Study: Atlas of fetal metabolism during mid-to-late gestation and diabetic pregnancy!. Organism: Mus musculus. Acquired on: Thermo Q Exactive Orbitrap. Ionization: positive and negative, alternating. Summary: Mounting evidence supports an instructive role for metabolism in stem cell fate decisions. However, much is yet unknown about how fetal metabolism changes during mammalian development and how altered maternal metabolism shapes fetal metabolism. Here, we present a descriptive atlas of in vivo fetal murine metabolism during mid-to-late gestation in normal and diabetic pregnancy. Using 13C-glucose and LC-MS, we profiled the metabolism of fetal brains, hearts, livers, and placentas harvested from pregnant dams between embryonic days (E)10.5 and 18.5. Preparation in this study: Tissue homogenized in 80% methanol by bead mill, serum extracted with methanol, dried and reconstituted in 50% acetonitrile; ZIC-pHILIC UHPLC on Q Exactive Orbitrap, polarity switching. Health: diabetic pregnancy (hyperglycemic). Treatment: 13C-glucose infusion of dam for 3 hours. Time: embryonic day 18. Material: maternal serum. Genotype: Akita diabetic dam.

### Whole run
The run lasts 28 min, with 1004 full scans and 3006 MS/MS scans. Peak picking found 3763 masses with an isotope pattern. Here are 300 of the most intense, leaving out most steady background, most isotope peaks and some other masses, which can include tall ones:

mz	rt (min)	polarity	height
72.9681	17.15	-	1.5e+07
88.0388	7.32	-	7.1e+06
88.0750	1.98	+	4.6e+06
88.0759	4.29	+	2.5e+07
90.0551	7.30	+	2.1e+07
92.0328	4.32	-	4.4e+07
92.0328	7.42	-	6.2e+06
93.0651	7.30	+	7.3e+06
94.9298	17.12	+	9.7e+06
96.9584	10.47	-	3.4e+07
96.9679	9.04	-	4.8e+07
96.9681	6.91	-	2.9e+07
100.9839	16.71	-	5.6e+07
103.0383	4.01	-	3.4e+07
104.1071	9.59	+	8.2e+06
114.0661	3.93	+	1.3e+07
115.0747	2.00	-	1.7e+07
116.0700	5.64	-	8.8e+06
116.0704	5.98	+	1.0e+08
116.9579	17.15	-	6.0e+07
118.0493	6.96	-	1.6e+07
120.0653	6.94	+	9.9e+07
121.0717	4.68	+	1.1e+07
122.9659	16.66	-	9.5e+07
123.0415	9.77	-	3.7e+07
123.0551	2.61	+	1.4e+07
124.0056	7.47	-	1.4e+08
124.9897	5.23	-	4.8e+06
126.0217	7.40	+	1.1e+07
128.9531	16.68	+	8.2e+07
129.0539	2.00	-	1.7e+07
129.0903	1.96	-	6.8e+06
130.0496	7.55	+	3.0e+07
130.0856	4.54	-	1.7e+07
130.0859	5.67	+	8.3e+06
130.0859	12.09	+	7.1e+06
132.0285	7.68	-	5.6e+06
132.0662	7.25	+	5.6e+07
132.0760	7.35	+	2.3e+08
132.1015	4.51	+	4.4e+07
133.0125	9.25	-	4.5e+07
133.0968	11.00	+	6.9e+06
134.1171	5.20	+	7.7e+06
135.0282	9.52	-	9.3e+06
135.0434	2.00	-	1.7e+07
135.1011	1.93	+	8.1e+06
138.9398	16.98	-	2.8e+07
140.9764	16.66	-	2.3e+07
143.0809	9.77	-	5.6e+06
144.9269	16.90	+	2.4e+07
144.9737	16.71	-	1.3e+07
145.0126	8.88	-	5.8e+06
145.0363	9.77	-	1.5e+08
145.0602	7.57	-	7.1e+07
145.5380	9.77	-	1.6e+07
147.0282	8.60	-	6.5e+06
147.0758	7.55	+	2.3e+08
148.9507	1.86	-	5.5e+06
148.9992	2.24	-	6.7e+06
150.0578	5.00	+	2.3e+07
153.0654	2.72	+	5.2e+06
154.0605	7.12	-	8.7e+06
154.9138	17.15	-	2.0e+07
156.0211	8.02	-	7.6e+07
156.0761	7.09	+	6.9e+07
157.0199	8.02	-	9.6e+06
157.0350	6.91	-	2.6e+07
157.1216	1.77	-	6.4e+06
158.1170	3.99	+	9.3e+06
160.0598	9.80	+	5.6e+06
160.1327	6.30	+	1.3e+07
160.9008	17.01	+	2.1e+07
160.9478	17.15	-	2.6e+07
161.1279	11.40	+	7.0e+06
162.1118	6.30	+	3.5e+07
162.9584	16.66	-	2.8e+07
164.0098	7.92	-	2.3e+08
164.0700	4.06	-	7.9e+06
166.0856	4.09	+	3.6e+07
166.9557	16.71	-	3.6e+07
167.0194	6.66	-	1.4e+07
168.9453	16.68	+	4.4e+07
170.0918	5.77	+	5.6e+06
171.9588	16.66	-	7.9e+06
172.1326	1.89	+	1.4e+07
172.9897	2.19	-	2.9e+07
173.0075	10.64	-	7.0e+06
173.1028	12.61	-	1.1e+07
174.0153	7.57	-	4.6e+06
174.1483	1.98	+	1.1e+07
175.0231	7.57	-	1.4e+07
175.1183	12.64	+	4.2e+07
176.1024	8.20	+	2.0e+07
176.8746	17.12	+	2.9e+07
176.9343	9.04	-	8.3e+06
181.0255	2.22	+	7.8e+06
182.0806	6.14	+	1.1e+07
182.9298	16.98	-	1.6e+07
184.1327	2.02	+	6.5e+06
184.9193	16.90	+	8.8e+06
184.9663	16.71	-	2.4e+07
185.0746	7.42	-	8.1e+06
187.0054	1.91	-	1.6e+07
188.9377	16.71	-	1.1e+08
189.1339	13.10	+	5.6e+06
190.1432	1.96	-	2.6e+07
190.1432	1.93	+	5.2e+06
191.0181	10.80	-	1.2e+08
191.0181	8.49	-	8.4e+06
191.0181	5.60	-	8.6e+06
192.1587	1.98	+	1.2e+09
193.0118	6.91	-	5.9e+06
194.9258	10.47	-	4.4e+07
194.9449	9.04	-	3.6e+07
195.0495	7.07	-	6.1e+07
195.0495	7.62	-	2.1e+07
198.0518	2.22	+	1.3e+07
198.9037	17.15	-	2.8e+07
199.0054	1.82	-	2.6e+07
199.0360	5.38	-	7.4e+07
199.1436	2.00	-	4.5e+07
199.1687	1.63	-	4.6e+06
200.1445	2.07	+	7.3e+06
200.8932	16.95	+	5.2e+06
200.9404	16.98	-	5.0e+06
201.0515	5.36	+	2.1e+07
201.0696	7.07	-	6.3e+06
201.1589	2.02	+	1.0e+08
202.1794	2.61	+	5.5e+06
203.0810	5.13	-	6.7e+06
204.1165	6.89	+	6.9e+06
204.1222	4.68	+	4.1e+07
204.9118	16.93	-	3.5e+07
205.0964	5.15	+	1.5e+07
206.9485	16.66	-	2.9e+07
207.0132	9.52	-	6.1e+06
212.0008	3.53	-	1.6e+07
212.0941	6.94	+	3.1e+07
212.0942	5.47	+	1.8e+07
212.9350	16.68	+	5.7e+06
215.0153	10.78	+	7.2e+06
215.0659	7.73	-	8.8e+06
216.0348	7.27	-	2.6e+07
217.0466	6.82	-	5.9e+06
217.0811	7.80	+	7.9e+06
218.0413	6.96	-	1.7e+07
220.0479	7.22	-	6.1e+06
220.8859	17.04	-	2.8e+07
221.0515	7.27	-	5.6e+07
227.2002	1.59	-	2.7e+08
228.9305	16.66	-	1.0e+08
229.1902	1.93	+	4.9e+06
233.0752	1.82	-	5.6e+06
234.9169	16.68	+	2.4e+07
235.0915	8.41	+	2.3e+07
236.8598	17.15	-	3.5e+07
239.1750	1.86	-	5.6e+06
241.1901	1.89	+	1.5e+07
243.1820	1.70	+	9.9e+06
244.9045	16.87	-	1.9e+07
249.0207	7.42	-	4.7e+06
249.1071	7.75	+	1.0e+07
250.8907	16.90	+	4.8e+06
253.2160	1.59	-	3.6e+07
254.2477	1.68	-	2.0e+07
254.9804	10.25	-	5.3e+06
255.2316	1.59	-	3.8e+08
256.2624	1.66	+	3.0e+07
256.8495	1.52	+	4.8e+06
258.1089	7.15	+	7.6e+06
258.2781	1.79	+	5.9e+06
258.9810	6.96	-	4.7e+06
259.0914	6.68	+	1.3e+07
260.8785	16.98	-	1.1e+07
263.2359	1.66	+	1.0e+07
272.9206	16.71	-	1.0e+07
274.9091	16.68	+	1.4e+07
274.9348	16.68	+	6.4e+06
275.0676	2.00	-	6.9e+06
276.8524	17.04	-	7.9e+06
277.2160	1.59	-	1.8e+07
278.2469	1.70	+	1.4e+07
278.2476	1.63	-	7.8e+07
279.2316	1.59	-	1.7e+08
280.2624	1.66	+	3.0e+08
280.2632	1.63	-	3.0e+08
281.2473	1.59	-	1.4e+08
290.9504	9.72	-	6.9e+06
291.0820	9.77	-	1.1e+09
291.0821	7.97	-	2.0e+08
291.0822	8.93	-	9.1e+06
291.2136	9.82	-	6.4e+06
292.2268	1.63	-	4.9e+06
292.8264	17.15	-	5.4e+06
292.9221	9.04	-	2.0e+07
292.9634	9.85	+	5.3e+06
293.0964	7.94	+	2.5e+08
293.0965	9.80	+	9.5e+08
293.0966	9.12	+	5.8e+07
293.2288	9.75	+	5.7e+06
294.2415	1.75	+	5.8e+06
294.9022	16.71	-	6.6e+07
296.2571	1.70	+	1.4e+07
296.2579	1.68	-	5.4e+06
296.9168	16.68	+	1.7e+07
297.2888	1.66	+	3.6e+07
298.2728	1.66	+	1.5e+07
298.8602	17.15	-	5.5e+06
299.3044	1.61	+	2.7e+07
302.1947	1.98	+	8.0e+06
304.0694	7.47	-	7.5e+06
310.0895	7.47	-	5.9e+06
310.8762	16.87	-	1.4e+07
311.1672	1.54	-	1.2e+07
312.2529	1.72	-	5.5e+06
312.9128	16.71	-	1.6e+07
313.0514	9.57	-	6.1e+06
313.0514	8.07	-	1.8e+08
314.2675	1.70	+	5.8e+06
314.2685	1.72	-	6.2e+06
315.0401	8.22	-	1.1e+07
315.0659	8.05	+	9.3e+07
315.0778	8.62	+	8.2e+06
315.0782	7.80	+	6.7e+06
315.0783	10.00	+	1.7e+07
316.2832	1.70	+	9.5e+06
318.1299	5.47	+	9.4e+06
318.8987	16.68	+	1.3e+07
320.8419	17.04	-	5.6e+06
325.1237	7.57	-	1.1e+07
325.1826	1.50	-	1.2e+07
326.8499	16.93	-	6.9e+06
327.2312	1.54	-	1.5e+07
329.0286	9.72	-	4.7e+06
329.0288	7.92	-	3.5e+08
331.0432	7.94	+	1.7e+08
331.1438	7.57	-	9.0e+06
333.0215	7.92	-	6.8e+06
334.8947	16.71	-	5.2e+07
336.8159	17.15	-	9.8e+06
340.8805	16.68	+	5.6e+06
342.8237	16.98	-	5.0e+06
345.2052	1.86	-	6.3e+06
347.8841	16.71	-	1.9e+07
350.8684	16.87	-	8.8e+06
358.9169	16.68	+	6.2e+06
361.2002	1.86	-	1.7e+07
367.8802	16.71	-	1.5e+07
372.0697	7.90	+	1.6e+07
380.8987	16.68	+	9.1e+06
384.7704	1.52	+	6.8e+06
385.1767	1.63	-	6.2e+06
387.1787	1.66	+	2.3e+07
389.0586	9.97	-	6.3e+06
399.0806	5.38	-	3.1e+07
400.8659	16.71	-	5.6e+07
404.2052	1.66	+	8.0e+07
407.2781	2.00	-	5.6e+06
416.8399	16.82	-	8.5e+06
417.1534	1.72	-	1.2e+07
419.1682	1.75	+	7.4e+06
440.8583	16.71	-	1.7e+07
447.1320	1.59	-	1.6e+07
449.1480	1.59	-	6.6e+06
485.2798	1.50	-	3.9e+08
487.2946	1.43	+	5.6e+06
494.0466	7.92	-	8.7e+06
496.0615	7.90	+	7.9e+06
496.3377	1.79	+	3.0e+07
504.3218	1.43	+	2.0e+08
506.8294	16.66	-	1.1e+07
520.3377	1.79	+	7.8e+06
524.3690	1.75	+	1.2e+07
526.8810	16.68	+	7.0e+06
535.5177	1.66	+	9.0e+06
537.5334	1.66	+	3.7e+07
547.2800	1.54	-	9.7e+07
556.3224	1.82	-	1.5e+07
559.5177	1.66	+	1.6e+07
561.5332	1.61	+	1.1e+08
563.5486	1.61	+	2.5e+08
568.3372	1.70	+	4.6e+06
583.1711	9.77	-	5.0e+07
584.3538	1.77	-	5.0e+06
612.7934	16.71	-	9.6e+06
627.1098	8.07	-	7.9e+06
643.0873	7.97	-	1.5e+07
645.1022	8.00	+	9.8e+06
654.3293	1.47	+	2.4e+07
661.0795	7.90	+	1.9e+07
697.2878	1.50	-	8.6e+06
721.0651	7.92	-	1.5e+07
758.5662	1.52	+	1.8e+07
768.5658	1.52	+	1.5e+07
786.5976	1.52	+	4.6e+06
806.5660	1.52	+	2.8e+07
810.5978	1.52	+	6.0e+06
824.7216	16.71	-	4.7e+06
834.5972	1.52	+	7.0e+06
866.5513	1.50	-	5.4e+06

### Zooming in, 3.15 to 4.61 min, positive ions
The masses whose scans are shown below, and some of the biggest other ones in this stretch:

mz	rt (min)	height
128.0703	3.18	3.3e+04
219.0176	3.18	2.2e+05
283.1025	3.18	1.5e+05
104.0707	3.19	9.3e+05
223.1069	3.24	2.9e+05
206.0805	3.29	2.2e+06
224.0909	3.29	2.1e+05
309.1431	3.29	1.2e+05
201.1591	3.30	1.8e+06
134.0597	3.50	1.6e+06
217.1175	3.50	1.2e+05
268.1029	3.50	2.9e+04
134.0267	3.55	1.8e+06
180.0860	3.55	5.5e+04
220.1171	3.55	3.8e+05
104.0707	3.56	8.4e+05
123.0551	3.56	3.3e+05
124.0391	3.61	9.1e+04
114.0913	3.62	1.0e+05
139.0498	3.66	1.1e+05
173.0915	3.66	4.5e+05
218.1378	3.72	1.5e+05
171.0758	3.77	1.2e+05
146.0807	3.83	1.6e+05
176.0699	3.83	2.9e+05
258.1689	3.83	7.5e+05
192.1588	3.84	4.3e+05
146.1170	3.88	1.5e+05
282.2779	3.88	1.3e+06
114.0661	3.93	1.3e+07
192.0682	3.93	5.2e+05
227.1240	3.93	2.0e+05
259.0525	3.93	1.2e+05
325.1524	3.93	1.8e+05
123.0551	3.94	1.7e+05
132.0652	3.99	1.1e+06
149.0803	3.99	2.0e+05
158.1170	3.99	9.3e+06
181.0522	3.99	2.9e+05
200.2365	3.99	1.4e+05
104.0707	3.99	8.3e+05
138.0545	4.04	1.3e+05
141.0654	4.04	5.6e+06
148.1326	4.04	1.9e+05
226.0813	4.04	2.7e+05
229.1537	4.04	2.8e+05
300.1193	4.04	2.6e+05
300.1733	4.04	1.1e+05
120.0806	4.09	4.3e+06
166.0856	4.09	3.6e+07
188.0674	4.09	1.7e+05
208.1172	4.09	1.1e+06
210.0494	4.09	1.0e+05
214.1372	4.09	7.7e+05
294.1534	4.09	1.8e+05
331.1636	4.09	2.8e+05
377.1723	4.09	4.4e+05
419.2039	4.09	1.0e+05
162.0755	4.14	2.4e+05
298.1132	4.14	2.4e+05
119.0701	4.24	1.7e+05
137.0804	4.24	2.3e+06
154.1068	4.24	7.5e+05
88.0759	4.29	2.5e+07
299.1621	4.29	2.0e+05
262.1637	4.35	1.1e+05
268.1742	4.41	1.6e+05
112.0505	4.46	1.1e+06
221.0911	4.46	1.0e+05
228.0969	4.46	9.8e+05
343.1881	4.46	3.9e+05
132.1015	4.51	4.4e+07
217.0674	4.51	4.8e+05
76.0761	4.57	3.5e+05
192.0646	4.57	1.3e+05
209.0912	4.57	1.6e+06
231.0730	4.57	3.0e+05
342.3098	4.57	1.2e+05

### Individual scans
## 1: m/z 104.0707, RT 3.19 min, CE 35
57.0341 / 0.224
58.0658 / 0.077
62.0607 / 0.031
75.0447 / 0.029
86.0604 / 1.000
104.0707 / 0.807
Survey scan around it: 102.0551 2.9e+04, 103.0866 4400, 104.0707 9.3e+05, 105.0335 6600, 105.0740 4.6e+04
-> Tentatively 3-aminoisobutanoic acid, CC(CN)C(=O)O or a related isomer (C4H9NO2, [M+H]+). (p = 0.70).
Possible structures for C4H9NO2 [M+H]+ (probability): 0.40 3-aminoisobutanoic acid, CC(CN)C(=O)O; 0.60 not listed
Assigned peaks: m/z 57.0341 C3H5O+ (loss of CH5NO); m/z 58.0658 C3H8N+ (loss of CH2O2); m/z 86.0604 C4H8NO+ (loss of H2O); m/z 104.0707 precursor

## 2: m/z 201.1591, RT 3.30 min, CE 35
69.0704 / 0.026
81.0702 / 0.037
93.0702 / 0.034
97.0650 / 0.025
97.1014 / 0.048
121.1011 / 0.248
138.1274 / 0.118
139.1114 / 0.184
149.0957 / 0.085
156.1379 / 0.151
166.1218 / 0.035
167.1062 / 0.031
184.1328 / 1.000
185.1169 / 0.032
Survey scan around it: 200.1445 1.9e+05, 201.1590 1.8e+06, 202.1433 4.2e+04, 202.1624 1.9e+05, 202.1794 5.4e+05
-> [M+H]+ of C10H20N2O2; best candidate, uncertain: decanediamide, NC(=O)CCCCCCCCC(N)=O. (p = 0.63). Class: Fatty Acyls.
Possible structures for C10H20N2O2 [M+H]+ (probability): 0.63 decanediamide, NC(=O)CCCCCCCCC(N)=O; 0.03 2-methylnonanediamide, CC(CCCCCCC(N)=O)C(N)=O; 0.34 not listed
Assigned peaks: m/z 97.1014 C7H13+ (loss of C3H8N2O2); m/z 121.1011 C9H13+; m/z 138.1274 C9H16N+ (loss of CH5NO2); m/z 139.1114 C9H15O+ (loss of CH6N2O); m/z 156.1379 C9H18NO+ (loss of CH3NO); m/z 184.1328 C10H18NO2+ (loss of NH3)

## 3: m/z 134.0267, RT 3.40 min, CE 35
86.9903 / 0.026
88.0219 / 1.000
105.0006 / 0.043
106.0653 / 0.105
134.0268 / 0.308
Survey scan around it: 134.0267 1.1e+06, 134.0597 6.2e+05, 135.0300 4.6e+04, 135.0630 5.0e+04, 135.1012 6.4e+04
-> Likely Thiazolidine-4-carboxylic acid, O=C(O)C1CSCN1 (C4H7NO2S, [M+H]+). (p = 0.85). Class: Carboxylic acids and derivatives.
Possible structures for C4H7NO2S [M+H]+ (probability): 0.85 Thiazolidine-4-carboxylic acid, O=C(O)C1CSCN1; 0.15 not listed
Assigned peaks: m/z 88.0219 C3H6NS+ (loss of CH2O2); m/z 105.0006 C3H5O2S+ (loss of CH3N); m/z 134.0268 precursor

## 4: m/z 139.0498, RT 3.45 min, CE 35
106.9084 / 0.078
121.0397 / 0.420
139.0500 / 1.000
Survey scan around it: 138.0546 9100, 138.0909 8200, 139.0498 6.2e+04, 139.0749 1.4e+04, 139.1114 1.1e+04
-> C6H7N2O2+; most likely C6H6N2O2 as [M+H]+. No structure assigned. This scan alone may not settle the call. (p = 0.91).
Possible structures for C6H6N2O2 [M+H]+ (probability): 0.44 Urocanic acid, O=C(O)C=Cc1cnc[nH]1; 0.08 2-aminonicotinic acid, Nc1ncccc1C(=O)O; 0.48 not listed
Assigned peaks: m/z 121.0397 C6H5N2O+ (loss of H2O); m/z 139.0500 precursor

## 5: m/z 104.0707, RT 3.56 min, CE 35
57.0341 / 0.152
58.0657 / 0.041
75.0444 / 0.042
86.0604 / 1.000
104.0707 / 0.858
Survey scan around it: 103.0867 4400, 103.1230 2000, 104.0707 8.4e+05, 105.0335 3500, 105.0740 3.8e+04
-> Tentatively 3-aminoisobutanoic acid, CC(CN)C(=O)O or a related isomer (C4H9NO2, [M+H]+). (p = 0.70).
Possible structures for C4H9NO2 [M+H]+ (probability): 0.40 3-aminoisobutanoic acid, CC(CN)C(=O)O; 0.60 not listed
Assigned peaks: m/z 57.0341 C3H5O+ (loss of CH5NO); m/z 58.0657 C3H8N+ (loss of CH2O2); m/z 75.0444 C3H7O2+ (loss of CH3N); m/z 86.0604 C4H8NO+ (loss of H2O); m/z 104.0707 precursor

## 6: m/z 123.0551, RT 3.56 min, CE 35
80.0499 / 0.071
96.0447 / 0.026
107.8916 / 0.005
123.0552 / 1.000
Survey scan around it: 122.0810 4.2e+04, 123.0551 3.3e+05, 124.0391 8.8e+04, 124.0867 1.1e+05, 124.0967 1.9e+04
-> Likely Nicotinamide, NC(=O)c1cccnc1 (C6H6N2O, [M+H]+). (p = 0.88). Class: Pyridines and derivatives.
Possible structures for C6H6N2O [M+H]+ (probability): 0.88 Nicotinamide, NC(=O)c1cccnc1; 0.08 Isonicotinamide, NC(=O)c1ccncc1; 0.04 not listed
Assigned peaks: m/z 80.0499 C5H6N+ (loss of HNCO); m/z 96.0447 C5H6NO+ (loss of HCN); m/z 123.0552 precursor

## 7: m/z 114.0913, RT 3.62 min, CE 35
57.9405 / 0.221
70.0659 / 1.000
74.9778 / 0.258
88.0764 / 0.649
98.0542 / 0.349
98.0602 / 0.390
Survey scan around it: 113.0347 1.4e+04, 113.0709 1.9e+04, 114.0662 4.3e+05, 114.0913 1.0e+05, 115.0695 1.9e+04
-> C6H12NO+; most likely C6H11NO as [M+H]+. No structure assigned. (p = 0.70) The spectrum may be mixed.
Possible structures for C6H11NO [M+H]+ (probability): 0.28 2,4,5-trimethyl-2,5-dihydro-1,3-oxazole, CC1=NC(C)OC1C; 0.72 not listed
Assigned peaks: m/z 70.0659 C4H8N+ (loss of C2H4O); m/z 88.0764 C4H10NO+ (loss of C2H2); m/z 98.0602 C5H8NO+ (loss of CH4)

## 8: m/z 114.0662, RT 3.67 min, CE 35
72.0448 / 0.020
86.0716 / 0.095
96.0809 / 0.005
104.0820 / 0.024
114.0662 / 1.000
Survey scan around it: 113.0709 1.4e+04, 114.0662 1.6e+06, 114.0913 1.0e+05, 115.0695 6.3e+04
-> Likely Creatinine, CN1CC(=O)NC1=N (C4H7N3O, [M+H]+). (p = 0.71).
Possible structures (probability): 0.71 Creatinine, CN1CC(=O)NC1=N as [M+H]+; 0.05 Creatine, CN(CC(=O)O)C(=N)N as [M+H-H2O]+; 0.24 not listed
Assigned peaks: m/z 72.0448 C3H6NO+ (loss of CH2N2); m/z 86.0716 C3H8N3+ (loss of CO); m/z 114.0662 precursor

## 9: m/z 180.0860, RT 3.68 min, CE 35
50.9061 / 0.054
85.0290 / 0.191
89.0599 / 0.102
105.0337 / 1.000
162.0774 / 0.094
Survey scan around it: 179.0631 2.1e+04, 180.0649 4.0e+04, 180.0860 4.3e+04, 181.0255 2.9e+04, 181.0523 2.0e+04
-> Best ion formula, uncertain: C6H14NO5+. Much of the strong signal is not assigned to this ion. The spectrum may be mixed.

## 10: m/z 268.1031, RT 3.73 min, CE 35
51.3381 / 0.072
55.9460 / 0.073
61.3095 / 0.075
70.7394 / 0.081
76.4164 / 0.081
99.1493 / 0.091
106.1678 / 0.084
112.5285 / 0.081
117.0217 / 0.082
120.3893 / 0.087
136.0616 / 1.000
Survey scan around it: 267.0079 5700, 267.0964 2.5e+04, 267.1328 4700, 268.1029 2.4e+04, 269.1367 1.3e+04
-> C10H14N5O4+; most likely C10H13N5O4 as [M+H]+. No structure assigned. (p = 0.72).
Possible structures for C10H13N5O4 [M+H]+ (probability): 0.27 Adenosine, Nc1ncnc2c1ncn2C1OC(CO)C(O)C1O; 0.03 2-(hydroxymethyl)-5-(2-imino-1H-purin-9-yl)oxolane-3,4-diol, N=c1nc2c(c[nH]1)ncn2C1OC(CO)C(O)C1O; 0.70 not listed
Assigned peaks: m/z 136.0616 C5H6N5+ (loss of C5H8O4)

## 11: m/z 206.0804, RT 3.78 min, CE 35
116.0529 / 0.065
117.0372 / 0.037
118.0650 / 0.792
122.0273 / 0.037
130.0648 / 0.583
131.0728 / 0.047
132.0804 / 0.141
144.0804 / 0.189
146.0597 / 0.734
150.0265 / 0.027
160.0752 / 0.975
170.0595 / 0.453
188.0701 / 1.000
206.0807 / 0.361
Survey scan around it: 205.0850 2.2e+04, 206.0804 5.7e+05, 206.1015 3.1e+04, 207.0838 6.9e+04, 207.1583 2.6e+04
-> Indolelactic acid, C11H11NO3, [M+H]+, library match (level 2). SMILES c12ccccc1c(CC(O)C(=O)O)c[nH]2.
Assigned peaks: m/z 118.0650 C8H8N+ (loss of C3H4O3); m/z 130.0648 C9H8N+ indolylmethyl (quinolinium); m/z 132.0804 C9H10N+ (loss of C2H2O3); m/z 144.0804 C10H10N+ (loss of CH2O3); m/z 146.0597 C9H8NO+ (loss of C2H4O2); m/z 160.0752 C10H10NO+ (loss of CH2O2); m/z 170.0595 C11H8NO+ (loss of 2 H2O); m/z 188.0701 C11H10NO2+ (loss of H2O); m/z 206.0807 precursor

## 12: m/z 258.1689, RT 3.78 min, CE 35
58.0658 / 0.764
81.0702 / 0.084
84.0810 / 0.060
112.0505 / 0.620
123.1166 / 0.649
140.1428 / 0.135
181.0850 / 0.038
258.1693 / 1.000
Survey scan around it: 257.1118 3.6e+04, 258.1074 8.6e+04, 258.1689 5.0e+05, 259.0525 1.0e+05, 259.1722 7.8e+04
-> Best ion formula, uncertain: C13H24NO4+. (p = 0.50).
Possible structures for C13H23NO4 [M+H]+ (probability): 0.43 4-oxo-4-(2,2,6,6-tetramethylpiperidin-4-yl)oxybutanoic acid, CC1(C)CC(OC(=O)CCC(=O)O)CC(C)(C)N1; 0.57 not listed
Assigned peaks: m/z 58.0658 C3H8N+; m/z 81.0702 C6H9+ (loss of C7H15NO4); m/z 84.0810 C5H10N+ (loss of C8H14O4); m/z 123.1166 C9H15+ (loss of C4H9NO4); m/z 140.1428 C9H18N+ (loss of C4H6O4); m/z 181.0850 C10H13O3+; m/z 258.1693 precursor

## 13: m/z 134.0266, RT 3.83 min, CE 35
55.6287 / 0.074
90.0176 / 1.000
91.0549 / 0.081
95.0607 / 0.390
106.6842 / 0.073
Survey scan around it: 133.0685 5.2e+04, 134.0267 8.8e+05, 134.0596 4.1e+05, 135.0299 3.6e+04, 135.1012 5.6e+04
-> Best ion formula, uncertain: C4H8NO2S+. This scan alone may not settle the call. Much of the strong signal is not assigned to this ion.

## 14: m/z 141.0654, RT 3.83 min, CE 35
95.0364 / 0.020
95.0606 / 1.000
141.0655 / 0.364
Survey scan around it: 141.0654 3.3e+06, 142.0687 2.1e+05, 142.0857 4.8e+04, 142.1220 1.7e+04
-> C6H9N2O2+; most likely C6H8N2O2 as [M+H]+. No structure assigned. (p = 0.99).
Possible structures for C6H8N2O2 [M+H]+ (probability): 0.26 Methylimidazoleacetic acid, Cn1cnc(CC(=O)O)c1; 0.74 not listed
Assigned peaks: m/z 95.0606 C5H7N2+ (loss of CH2O2); m/z 141.0655 precursor

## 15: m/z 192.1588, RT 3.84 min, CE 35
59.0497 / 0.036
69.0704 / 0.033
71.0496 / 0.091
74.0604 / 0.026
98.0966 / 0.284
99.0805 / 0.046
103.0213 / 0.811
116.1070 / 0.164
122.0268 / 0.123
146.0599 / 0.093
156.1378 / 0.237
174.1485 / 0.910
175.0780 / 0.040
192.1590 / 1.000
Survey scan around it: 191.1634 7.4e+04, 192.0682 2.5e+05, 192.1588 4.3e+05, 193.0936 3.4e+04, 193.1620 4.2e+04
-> [M+H]+ of C9H21NO3; best candidate, uncertain: Triisopropanolamine, CC(O)CN(CC(C)O)CC(C)O. (p = 0.69). Class: Organonitrogen compounds.
Possible structures for C9H21NO3 [M+H]+ (probability): 0.69 Triisopropanolamine, CC(O)CN(CC(C)O)CC(C)O; 0.04 1-[bis(2-hydroxypropyl)amino]propan-1-ol, CCC(O)N(CC(C)O)CC(C)O; 0.27 not listed
Assigned peaks: m/z 71.0496 C4H7O+; m/z 98.0966 C6H12N+; m/z 99.0805 C6H11O+; m/z 116.1070 C6H14NO+ (loss of C3H8O2); m/z 156.1378 C9H18NO+ (loss of 2 H2O); m/z 174.1485 C9H20NO2+ (loss of H2O); m/z 192.1590 precursor

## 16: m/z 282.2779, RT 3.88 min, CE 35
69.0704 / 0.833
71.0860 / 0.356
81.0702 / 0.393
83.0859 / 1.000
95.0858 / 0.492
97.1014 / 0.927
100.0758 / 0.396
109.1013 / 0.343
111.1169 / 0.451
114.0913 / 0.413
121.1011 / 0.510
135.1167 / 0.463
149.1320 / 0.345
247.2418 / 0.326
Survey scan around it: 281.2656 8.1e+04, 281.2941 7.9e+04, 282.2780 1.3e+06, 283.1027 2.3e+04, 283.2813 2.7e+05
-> C18H36NO+; most likely C18H35NO as [M+H]+. No structure assigned. (p = 0.73). Class: Fatty Acyls.
Assigned peaks: m/z 69.0704 C5H9+; m/z 71.0860 C5H11+; m/z 81.0702 C6H9+; m/z 83.0859 C6H11+ (loss of C12H25NO); m/z 95.0858 C7H11+ (loss of C11H25NO); m/z 97.1014 C7H13+ (loss of C11H23NO); m/z 100.0758 C5H10NO+ (loss of C13H26); m/z 109.1013 C8H13+ (loss of C10H23NO); m/z 111.1169 C8H15+ (loss of C10H21NO); m/z 114.0913 C6H12NO+ (loss of C12H24); m/z 121.1011 C9H13+; m/z 135.1167 C10H15+; m/z 149.1320 C11H17+; m/z 247.2418 C18H31+ (loss of H2O + NH3)

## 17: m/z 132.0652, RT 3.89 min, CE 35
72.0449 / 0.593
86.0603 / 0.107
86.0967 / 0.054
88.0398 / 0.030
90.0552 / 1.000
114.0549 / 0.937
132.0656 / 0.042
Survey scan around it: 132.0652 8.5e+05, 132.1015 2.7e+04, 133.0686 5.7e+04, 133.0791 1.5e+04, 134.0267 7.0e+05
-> C5H10NO3+; most likely C5H9NO3 as [M+H]+. No structure assigned. (p = 1.00). Class: Carboxylic acids and derivatives.
Possible structures for C5H9NO3 [M+H]+ (probability): 0.43 N-Acetyl-beta-alanine, CC(=O)NCCC(=O)O; 0.14 N-acetylalanine, CC(=O)NC(C)C(=O)O; 0.43 not listed
Assigned peaks: m/z 72.0449 C3H6NO+ (loss of C2H4O2); m/z 86.0603 C4H8NO+ (loss of CH2O2); m/z 90.0552 C3H8NO2+ (loss of C2H2O); m/z 114.0549 C5H8NO2+ (loss of H2O); m/z 132.0656 precursor

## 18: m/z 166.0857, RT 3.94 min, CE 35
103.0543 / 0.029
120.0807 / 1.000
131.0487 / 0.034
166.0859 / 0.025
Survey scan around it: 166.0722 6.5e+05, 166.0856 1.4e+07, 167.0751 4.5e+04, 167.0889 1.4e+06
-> Phenylalanine, C9H11NO2, [M+H]+, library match (level 2). SMILES NC(Cc1ccccc1)C(=O)O. Class: Organic acids and derivatives > Carboxylic acids and derivatives.
Assigned peaks: m/z 103.0543 C8H7+ (loss of CH5NO2); m/z 120.0807 C8H10N+ (loss of CH2O2); m/z 131.0487 C9H7O+ (loss of H2O + NH3); m/z 166.0859 precursor

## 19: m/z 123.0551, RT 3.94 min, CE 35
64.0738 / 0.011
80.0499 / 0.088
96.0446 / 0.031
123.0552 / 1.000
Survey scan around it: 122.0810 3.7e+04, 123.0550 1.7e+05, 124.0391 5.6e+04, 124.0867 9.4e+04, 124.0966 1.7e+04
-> [M+H]+ of C6H6N2O; best candidate, uncertain: Nicotinamide, NC(=O)c1cccnc1. (p = 0.68). Class: Pyridines and derivatives.
Possible structures for C6H6N2O [M+H]+ (probability): 0.68 Nicotinamide, NC(=O)c1cccnc1; 0.24 Isonicotinamide, NC(=O)c1ccncc1; 0.08 not listed
Assigned peaks: m/z 80.0499 C5H6N+ (loss of HNCO); m/z 96.0446 C5H6NO+ (loss of HCN); m/z 123.0552 precursor

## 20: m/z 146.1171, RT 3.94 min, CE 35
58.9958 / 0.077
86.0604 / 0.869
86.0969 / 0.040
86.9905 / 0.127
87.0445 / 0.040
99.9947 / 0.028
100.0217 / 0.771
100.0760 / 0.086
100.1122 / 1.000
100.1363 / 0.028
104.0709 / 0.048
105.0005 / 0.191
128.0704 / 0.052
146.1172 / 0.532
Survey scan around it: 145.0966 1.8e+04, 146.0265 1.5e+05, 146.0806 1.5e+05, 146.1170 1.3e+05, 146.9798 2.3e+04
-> Composition C7H16NO2+; not identified further. (p = 1.00).
Assigned peaks: m/z 86.0604 C4H8NO+ (loss of C3H8O); m/z 86.0969 C5H12N+ (loss of C2H4O2); m/z 100.0760 C5H10NO+ (loss of C2H6O); m/z 100.1122 C6H14N+ (loss of CH2O2); m/z 104.0709 C4H10NO2+ (loss of C3H6); m/z 146.1172 precursor

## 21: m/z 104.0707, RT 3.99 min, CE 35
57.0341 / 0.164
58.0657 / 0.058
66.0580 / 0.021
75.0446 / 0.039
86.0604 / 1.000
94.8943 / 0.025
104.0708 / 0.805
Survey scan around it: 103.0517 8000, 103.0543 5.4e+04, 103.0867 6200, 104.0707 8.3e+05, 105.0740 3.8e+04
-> Tentatively 3-aminoisobutanoic acid, CC(CN)C(=O)O or a related isomer (C4H9NO2, [M+H]+). (p = 0.70).
Possible structures for C4H9NO2 [M+H]+ (probability): 0.40 3-aminoisobutanoic acid, CC(CN)C(=O)O; 0.60 not listed
Assigned peaks: m/z 57.0341 C3H5O+ (loss of CH5NO); m/z 58.0657 C3H8N+ (loss of CH2O2); m/z 86.0604 C4H8NO+ (loss of H2O); m/z 104.0708 precursor

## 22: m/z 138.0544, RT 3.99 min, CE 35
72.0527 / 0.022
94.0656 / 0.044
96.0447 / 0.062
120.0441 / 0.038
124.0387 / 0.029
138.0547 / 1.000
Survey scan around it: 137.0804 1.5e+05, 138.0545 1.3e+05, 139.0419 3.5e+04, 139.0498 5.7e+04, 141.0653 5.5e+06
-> Composition C7H8NO2+; not identified further. (p = 1.00).
Assigned peaks: m/z 94.0656 C6H8N+ (loss of CO2); m/z 96.0447 C5H6NO+ (loss of C2H2O); m/z 120.0441 C7H6NO+ (loss of H2O); m/z 124.0387 C6H6NO2+ (loss of CH2); m/z 138.0547 precursor

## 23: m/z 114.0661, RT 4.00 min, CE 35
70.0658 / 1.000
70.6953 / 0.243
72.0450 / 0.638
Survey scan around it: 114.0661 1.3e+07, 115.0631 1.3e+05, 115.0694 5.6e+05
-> Best ion formula, uncertain: C4H8N3O+. This scan alone may not settle the call.

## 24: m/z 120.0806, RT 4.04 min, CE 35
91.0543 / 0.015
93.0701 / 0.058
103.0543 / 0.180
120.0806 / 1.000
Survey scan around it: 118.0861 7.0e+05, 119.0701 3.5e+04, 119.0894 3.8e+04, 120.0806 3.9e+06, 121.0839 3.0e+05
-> Appears at about the same time as scan 18, which has this ion among its fragments, so it may be a piece formed before the scan. Without that clue: Composition C8H10N+; not identified further. (p = 1.00).
Assigned peaks: m/z 91.0543 C7H7+ (loss of CH3N); m/z 93.0701 C7H9+ (loss of HCN); m/z 103.0543 C8H7+ (loss of NH3); m/z 120.0806 precursor

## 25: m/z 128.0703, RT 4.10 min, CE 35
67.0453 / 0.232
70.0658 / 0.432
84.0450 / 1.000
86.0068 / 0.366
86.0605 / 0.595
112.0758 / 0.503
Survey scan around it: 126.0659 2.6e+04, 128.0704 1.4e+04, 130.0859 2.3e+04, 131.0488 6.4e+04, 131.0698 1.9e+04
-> Best ion formula, uncertain: C6H10NO2+. (p = 0.88).
Assigned peaks: m/z 70.0658 C4H8N+ (loss of C2H2O2); m/z 84.0450 C4H6NO+ (loss of C2H4O); m/z 86.0605 C4H8NO+ (loss of C2H2O)

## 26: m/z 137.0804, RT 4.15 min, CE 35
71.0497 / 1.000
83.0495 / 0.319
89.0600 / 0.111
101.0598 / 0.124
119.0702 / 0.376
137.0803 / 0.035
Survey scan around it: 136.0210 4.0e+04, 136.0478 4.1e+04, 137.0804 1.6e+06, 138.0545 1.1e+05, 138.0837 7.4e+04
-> Likely Pentaerythritol, OCC(CO)(CO)CO (C5H12O4, [M+H]+). (p = 0.73).
Possible structures for C5H12O4 [M+H]+ (probability): 0.73 Pentaerythritol, OCC(CO)(CO)CO; 0.04 2-Methylerythritol, CC(O)(CO)C(O)CO; 0.23 not listed
Assigned peaks: m/z 71.0497 C4H7O+; m/z 83.0495 C5H7O+ (loss of 3 H2O); m/z 89.0600 C4H9O2+ (loss of CH4O2); m/z 101.0598 C5H9O2+ (loss of 2 H2O); m/z 119.0702 C5H11O3+ (loss of H2O); m/z 137.0803 precursor

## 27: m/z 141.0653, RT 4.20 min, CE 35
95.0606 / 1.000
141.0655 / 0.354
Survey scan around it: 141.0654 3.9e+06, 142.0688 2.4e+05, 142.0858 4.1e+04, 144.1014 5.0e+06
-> C6H9N2O2+; most likely C6H8N2O2 as [M+H]+. No structure assigned. (p = 0.99).
Possible structures for C6H8N2O2 [M+H]+ (probability): 0.26 Methylimidazoleacetic acid, Cn1cnc(CC(=O)O)c1; 0.74 not listed
Assigned peaks: m/z 95.0606 C5H7N2+ (loss of CH2O2); m/z 141.0655 precursor

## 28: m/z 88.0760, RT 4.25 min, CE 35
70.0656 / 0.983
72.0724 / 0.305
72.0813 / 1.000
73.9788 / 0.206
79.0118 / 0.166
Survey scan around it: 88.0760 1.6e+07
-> Composition C4H10NO+; not identified further. This scan alone may not settle the call.

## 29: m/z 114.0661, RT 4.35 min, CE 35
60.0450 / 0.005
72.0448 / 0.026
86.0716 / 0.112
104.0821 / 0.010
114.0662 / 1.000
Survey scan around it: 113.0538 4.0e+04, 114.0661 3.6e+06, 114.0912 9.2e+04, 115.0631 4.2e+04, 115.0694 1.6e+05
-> Likely Creatinine, CN1CC(=O)NC1=N (C4H7N3O, [M+H]+). (p = 0.71).
Possible structures (probability): 0.71 Creatinine, CN1CC(=O)NC1=N as [M+H]+; 0.05 Creatine, CN(CC(=O)O)C(=N)N as [M+H-H2O]+; 0.24 not listed
Assigned peaks: m/z 60.0450 C2H6NO+ (loss of C2H2N2); m/z 72.0448 C3H6NO+ (loss of CH2N2); m/z 86.0716 C3H8N3+ (loss of CO); m/z 114.0662 precursor

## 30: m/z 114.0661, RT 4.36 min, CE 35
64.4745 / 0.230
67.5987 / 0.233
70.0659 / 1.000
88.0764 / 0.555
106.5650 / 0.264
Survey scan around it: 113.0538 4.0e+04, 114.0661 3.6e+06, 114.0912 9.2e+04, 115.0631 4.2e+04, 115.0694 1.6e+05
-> C4H8N3O+; most likely C4H7N3O as [M+H]+. No structure assigned. Much of the strong signal is not assigned to this ion.

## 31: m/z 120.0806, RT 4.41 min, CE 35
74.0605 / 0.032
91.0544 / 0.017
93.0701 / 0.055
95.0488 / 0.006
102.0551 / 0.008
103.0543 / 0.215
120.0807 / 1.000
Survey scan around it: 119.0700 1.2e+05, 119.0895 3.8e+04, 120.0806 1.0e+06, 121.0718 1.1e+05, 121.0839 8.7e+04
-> This mass peaks at the same time as that of scan 18, which has this ion among its fragments, so it may be a piece formed before the scan. Without that clue: Composition C8H10N+; not identified further. (p = 1.00).
Assigned peaks: m/z 91.0544 C7H7+ (loss of CH3N); m/z 93.0701 C7H9+ (loss of HCN); m/z 103.0543 C8H7+ (loss of NH3); m/z 120.0807 precursor

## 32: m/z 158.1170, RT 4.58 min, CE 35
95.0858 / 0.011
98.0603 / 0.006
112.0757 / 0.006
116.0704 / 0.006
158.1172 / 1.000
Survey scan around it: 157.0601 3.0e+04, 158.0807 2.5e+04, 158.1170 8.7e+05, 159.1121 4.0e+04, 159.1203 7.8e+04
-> C8H16NO2+; most likely C8H15NO2 as [M+H]+. No structure assigned. (p = 0.98).
Assigned peaks: m/z 95.0858 C7H11+ (loss of CH5NO2); m/z 98.0603 C5H8NO+ (loss of C3H8O); m/z 112.0757 C6H10NO+ (loss of C2H6O); m/z 116.0704 C5H10NO2+ (loss of C3H6); m/z 158.1172 precursor

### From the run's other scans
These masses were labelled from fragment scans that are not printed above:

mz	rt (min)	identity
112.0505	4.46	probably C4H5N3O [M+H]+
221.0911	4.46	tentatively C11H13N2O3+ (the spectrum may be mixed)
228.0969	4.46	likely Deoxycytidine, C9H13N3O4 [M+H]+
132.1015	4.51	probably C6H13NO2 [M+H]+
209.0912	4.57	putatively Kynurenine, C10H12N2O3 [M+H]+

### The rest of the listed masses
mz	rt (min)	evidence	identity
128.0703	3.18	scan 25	tentatively C6H10NO2+
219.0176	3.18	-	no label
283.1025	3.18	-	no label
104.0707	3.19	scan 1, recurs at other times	tentatively 3-aminoisobutanoic acid or an isomer, C4H9NO2 [M+H]+ (perhaps background, or a peak's tail)
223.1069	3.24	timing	probably [M+NH4]+ of the molecule that gives 206.0805 (putatively Indolelactic acid)
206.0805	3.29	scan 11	putatively Indolelactic acid, C11H11NO3 [M+H]+
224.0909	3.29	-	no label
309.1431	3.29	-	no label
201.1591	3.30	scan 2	tentatively decanediamide, C10H20N2O2 [M+H]+
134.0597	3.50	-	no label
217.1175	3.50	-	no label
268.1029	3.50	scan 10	probably C10H13N5O4 [M+H]+
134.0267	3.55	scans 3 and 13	likely Thiazolidine-4-carboxylic acid, C4H7NO2S [M+H]+
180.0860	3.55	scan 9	tentatively C6H14NO5+ (the spectrum may be mixed)
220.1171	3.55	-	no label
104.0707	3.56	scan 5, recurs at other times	tentatively 3-aminoisobutanoic acid or an isomer, C4H9NO2 [M+H]+ (perhaps background, or a peak's tail)
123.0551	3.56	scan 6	likely Nicotinamide, C6H6N2O [M+H]+
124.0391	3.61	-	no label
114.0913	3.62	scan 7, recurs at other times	probably C6H11NO [M+H]+ (the spectrum may be mixed) (perhaps background, or a peak's tail)
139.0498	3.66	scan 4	probably C6H6N2O2 [M+H]+
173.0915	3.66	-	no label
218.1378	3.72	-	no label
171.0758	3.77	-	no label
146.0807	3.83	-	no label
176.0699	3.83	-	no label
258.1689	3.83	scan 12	tentatively C13H24NO4+
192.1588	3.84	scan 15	tentatively Triisopropanolamine, C9H21NO3 [M+H]+, usually a lab contaminant
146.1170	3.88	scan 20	C7H16NO2+
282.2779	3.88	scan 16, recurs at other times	probably C18H35NO [M+H]+ (perhaps background, or a peak's tail)
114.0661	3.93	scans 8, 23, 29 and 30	likely Creatinine, C4H7N3O [M+H]+
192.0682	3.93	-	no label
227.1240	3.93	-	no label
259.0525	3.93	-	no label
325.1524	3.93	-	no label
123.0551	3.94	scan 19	tentatively Nicotinamide, C6H6N2O [M+H]+
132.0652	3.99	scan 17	probably C5H9NO3 [M+H]+
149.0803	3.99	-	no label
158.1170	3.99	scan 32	probably C8H15NO2 [M+H]+
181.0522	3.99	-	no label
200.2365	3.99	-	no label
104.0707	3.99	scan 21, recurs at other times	tentatively 3-aminoisobutanoic acid or an isomer, C4H9NO2 [M+H]+ (perhaps background, or a peak's tail)
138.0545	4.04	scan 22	C7H8NO2+
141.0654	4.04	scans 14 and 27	probably C6H8N2O2 [M+H]+
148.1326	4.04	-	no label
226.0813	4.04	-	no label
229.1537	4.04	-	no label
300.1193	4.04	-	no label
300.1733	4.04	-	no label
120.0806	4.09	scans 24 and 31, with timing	C8H10N+, probably an in-source fragment of the molecule that gives 166.0856 (putatively Phenylalanine)
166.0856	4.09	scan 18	putatively Phenylalanine, C9H11NO2 [M+H]+
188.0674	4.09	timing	probably [M+Na]+ of the molecule that gives 166.0856 (putatively Phenylalanine)
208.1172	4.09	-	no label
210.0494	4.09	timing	probably [M+2Na-H]+ of the molecule that gives 166.0856 (putatively Phenylalanine)
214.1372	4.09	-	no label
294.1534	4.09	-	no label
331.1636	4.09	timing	probably [2M+H]+ of the molecule that gives 166.0856 (putatively Phenylalanine)
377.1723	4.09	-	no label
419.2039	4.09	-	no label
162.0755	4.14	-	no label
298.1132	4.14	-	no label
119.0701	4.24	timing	probably [M+H-H2O]+ of the molecule that gives 137.0804 (likely Pentaerythritol)
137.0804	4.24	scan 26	likely Pentaerythritol, C5H12O4 [M+H]+
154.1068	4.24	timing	probably [M+NH4]+ of the molecule that gives 137.0804 (likely Pentaerythritol)
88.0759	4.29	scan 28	probably C4H10NO+
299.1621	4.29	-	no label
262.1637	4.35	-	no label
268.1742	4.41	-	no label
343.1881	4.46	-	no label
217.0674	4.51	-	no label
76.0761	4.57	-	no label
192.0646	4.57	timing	probably [M+H-NH3]+ of the molecule that gives 209.0912 (putatively Kynurenine)
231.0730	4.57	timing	probably [M+Na]+ of the molecule that gives 209.0912 (putatively Kynurenine)
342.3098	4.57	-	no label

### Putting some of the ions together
- At 3.29 min, 2 masses probably come from one molecule, putatively Indolelactic acid (C11H11NO3): 206.0805 [M+H]+ and 223.1069 [M+NH4]+.
- At 4.09 min, 5 masses probably come from one molecule, putatively Phenylalanine (C9H11NO2): 166.0856 [M+H]+, 188.0674 [M+Na]+, 210.0494 [M+2Na-H]+, 331.1636 [2M+H]+ and 120.0806 fragment.
- At 4.24 min, 3 masses probably come from one molecule, likely Pentaerythritol (C5H12O4): 137.0804 [M+H]+, 154.1068 [M+NH4]+ and 119.0701 [M+H-H2O]+.
- At 4.57 min, 3 masses probably come from one molecule, putatively Kynurenine (C10H12N2O3): 209.0912 [M+H]+, 231.0730 [M+Na]+ and 192.0646 [M+H-NH3]+.